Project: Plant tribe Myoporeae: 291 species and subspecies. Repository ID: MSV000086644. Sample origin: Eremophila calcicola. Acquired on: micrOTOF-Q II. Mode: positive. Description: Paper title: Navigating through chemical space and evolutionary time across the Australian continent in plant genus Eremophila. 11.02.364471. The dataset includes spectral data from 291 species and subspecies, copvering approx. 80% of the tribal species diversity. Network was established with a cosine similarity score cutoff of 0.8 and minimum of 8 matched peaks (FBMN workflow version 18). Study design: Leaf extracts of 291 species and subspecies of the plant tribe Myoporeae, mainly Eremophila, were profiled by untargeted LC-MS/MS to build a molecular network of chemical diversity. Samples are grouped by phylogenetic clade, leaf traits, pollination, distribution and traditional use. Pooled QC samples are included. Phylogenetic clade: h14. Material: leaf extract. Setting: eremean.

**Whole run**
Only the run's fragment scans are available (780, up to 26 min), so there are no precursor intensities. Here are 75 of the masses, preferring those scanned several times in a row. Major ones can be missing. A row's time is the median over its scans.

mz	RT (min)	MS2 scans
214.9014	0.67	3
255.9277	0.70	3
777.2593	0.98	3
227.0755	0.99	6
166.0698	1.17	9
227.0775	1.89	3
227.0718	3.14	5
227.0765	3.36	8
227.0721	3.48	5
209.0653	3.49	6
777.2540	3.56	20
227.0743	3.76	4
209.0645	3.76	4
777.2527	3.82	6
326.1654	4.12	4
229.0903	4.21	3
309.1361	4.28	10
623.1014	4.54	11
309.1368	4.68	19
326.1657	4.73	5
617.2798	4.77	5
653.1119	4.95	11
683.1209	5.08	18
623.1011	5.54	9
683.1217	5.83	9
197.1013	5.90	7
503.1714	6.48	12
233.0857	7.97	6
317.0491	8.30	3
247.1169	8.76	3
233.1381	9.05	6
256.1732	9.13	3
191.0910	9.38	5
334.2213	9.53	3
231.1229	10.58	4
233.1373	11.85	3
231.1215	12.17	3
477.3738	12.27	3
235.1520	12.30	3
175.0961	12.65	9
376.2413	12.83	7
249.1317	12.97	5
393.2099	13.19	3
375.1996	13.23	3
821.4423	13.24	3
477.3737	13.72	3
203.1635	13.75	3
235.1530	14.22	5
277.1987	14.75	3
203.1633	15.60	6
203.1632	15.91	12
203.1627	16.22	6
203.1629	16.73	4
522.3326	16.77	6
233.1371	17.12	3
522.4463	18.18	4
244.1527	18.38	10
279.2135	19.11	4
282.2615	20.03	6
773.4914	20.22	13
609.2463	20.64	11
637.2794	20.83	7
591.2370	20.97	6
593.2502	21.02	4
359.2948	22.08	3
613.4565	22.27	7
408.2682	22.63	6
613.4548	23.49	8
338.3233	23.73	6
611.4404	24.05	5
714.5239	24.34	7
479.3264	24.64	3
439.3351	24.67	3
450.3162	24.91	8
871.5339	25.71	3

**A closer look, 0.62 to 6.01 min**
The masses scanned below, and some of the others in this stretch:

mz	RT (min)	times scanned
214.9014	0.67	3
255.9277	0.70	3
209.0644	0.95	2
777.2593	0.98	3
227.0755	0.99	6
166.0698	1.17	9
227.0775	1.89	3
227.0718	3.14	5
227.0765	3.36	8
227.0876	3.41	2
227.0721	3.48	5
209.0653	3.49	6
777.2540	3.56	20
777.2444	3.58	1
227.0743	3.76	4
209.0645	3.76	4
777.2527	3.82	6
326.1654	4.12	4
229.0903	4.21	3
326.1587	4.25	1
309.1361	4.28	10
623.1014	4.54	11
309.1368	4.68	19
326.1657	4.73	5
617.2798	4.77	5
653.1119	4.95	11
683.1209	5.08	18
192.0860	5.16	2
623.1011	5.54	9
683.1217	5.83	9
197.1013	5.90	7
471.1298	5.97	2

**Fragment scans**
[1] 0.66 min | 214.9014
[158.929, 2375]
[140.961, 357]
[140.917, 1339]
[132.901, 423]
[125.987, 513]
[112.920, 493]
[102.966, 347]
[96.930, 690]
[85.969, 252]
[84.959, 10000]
Reads as inorganic or metal-containing ion. (p = 0.80)

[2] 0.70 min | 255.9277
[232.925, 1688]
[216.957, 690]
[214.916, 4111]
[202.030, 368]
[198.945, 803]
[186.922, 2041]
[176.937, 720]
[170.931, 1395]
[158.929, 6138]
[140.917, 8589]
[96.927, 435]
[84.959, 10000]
Reads as inorganic or metal-containing ion. (p = 0.80)

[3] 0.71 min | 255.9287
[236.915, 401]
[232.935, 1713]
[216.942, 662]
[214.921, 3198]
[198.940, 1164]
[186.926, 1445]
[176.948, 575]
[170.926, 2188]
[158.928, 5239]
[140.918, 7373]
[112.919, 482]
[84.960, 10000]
Reads as inorganic or metal-containing ion. (p = 0.80)

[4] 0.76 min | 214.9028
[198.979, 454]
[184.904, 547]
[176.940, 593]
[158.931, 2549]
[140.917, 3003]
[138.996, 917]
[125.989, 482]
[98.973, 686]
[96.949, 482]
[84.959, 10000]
Reads as inorganic or metal-containing ion. (p = 0.80)

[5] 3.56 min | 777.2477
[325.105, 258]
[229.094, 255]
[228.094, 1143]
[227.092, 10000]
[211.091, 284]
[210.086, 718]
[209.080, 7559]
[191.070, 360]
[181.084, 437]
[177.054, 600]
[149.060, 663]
Tentative composition C33H45O21+. (p = 0.66).
Fragment ions:
m/z 227.092 C11H15O5+
m/z 209.080 C11H13O4+
m/z 181.084 C10H13O3+
m/z 177.054 C10H9O3+
m/z 149.060 C9H9O2+

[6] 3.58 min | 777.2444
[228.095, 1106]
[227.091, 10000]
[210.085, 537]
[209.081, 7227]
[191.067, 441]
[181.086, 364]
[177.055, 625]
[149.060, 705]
Tentative composition C33H45O21+. (p = 0.66).
Fragment ions:
m/z 227.091 C11H15O5+
m/z 209.081 C11H13O4+
m/z 177.055 C10H9O3+
m/z 149.060 C9H9O2+

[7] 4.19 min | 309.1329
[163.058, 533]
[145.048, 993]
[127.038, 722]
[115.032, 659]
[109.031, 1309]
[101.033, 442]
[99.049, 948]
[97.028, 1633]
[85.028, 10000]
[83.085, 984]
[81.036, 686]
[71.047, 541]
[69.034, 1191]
The ion is C16H21O6+. (p = 0.97).
Fragment ions:
m/z 145.048 C6H9O4+
m/z 127.038 C6H7O3+
m/z 97.028 C5H5O2+
m/z 85.028 C4H5O2+
m/z 83.085 C6H11+
m/z 71.047 C4H7O+
m/z 69.034 C4H5O+

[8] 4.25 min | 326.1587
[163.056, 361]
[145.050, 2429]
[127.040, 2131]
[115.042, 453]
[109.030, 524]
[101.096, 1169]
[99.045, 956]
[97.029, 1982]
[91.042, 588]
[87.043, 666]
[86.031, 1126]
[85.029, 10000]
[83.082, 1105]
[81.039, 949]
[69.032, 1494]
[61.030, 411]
The ion is C16H24NO6+. This ion alone may not settle the call. (p = 0.93).
Fragment ions:
m/z 145.050 C6H9O4+
m/z 127.040 C6H7O3+
m/z 109.030 C6H5O2+
m/z 101.096 C6H13O+
m/z 99.045 C5H7O2+
m/z 97.029 C5H5O2+
m/z 87.043 C4H7O2+
m/z 85.029 C4H5O2+
m/z 69.032 C4H5O+
m/z 61.030 C2H5O2+

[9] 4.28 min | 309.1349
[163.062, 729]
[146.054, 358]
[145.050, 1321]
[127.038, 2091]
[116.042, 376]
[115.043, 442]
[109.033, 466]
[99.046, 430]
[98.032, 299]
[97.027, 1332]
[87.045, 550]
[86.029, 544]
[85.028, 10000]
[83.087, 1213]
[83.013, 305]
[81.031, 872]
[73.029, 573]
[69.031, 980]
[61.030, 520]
Tentative composition C16H21O6+. This scan alone may not settle the call. (p = 0.87).
Fragment ions:
m/z 163.062 C6H11O5+
m/z 145.050 C6H9O4+
m/z 127.038 C6H7O3+
m/z 99.046 C5H7O2+
m/z 97.027 C5H5O2+
m/z 87.045 C4H7O2+
m/z 85.028 C4H5O2+
m/z 83.087 C6H11+
m/z 73.029 C3H5O2+
m/z 61.030 C2H5O2+

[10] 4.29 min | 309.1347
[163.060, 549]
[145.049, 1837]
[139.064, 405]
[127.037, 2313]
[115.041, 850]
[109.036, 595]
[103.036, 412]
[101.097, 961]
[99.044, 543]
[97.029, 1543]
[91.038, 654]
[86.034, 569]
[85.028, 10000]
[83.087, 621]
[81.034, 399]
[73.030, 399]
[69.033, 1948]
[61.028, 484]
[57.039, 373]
Tentative composition C16H21O6+. This scan alone may not settle the call. (p = 0.85).
Fragment ions:
m/z 163.060 C6H11O5+
m/z 145.049 C6H9O4+
m/z 127.037 C6H7O3+
m/z 115.041 C5H7O3+
m/z 101.097 C6H13O+
m/z 99.044 C5H7O2+
m/z 97.029 C5H5O2+
m/z 91.038 C3H7O3+
m/z 85.028 C4H5O2+
m/z 69.033 C4H5O+
m/z 61.028 C2H5O2+

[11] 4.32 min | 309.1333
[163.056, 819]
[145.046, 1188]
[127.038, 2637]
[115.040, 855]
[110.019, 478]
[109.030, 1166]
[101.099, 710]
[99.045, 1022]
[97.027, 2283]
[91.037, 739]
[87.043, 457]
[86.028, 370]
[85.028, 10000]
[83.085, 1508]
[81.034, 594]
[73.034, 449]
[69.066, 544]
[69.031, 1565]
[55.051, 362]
The ion is C16H21O6+. This scan alone may not settle the call. (p = 0.93).
Fragment ions:
m/z 127.038 C6H7O3+
m/z 115.040 C5H7O3+
m/z 109.030 C6H5O2+
m/z 99.045 C5H7O2+
m/z 97.027 C5H5O2+
m/z 87.043 C4H7O2+
m/z 85.028 C4H5O2+
m/z 83.085 C6H11+
m/z 81.034 C5H5O+

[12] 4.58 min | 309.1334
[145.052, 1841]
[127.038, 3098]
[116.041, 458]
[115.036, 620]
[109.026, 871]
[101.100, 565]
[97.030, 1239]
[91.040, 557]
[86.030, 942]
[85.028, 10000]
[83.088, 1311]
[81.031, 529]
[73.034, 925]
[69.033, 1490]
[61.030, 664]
The ion is C16H21O6+. This scan alone may not settle the call. (p = 0.95).
Fragment ions:
m/z 127.038 C6H7O3+
m/z 97.030 C5H5O2+
m/z 91.040 C3H7O3+
m/z 85.028 C4H5O2+
m/z 69.033 C4H5O+
m/z 61.030 C2H5O2+

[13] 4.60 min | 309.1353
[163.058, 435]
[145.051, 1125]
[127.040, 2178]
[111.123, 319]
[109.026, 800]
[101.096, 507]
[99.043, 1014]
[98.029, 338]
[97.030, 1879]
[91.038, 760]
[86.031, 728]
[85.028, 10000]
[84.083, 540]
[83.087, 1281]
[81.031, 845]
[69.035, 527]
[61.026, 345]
The ion is C16H21O6+. This scan alone may not settle the call. (p = 0.91).
Fragment ions:
m/z 145.051 C6H9O4+
m/z 127.040 C6H7O3+
m/z 109.026 C6H5O2+
m/z 101.096 C6H13O+
m/z 99.043 C5H7O2+
m/z 97.030 C5H5O2+
m/z 91.038 C3H7O3+
m/z 85.028 C4H5O2+
m/z 83.087 C6H11+
m/z 69.035 C4H5O+

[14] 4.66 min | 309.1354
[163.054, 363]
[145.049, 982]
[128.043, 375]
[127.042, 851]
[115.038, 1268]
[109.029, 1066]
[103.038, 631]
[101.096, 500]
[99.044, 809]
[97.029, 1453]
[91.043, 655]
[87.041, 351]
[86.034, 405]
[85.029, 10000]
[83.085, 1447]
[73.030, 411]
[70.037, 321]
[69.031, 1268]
Tentative composition C16H21O6+. This scan alone may not settle the call. (p = 0.84).
Fragment ions:
m/z 145.049 C6H9O4+
m/z 115.038 C5H7O3+
m/z 109.029 C6H5O2+
m/z 103.038 C4H7O3+
m/z 101.096 C6H13O+
m/z 99.044 C5H7O2+
m/z 97.029 C5H5O2+
m/z 85.029 C4H5O2+
m/z 83.085 C6H11+
m/z 73.030 C3H5O2+

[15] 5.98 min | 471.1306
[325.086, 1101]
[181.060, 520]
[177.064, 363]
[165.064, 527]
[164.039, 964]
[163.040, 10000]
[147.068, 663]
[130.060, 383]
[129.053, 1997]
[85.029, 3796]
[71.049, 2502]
Reads as metal adduct ion. (p = 0.58)

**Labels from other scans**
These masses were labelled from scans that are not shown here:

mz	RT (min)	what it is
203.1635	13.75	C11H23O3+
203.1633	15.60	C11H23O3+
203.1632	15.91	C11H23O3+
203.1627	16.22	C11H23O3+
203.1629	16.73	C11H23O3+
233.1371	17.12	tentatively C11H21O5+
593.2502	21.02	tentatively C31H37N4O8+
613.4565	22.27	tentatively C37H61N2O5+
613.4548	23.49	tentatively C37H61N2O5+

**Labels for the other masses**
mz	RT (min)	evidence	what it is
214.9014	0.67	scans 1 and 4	probably an inorganic or metal-containing ion
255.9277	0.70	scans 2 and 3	probably an inorganic or metal-containing ion
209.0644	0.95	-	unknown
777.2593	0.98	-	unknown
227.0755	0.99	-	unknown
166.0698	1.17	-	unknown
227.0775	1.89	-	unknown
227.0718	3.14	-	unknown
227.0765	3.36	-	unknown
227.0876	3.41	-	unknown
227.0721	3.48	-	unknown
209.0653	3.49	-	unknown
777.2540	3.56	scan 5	tentatively C33H45O21+
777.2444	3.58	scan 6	tentatively C33H45O21+
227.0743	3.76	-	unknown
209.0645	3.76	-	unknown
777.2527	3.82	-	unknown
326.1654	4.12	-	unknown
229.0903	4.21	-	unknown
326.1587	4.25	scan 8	probably C16H24NO6+
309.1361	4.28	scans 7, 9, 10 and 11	C16H21O6+
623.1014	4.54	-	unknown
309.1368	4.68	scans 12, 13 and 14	probably C16H21O6+
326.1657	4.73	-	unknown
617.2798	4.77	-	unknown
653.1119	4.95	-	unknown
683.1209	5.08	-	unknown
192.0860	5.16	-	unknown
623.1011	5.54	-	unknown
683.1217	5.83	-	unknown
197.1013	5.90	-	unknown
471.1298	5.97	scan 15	probably a metal adduct ion
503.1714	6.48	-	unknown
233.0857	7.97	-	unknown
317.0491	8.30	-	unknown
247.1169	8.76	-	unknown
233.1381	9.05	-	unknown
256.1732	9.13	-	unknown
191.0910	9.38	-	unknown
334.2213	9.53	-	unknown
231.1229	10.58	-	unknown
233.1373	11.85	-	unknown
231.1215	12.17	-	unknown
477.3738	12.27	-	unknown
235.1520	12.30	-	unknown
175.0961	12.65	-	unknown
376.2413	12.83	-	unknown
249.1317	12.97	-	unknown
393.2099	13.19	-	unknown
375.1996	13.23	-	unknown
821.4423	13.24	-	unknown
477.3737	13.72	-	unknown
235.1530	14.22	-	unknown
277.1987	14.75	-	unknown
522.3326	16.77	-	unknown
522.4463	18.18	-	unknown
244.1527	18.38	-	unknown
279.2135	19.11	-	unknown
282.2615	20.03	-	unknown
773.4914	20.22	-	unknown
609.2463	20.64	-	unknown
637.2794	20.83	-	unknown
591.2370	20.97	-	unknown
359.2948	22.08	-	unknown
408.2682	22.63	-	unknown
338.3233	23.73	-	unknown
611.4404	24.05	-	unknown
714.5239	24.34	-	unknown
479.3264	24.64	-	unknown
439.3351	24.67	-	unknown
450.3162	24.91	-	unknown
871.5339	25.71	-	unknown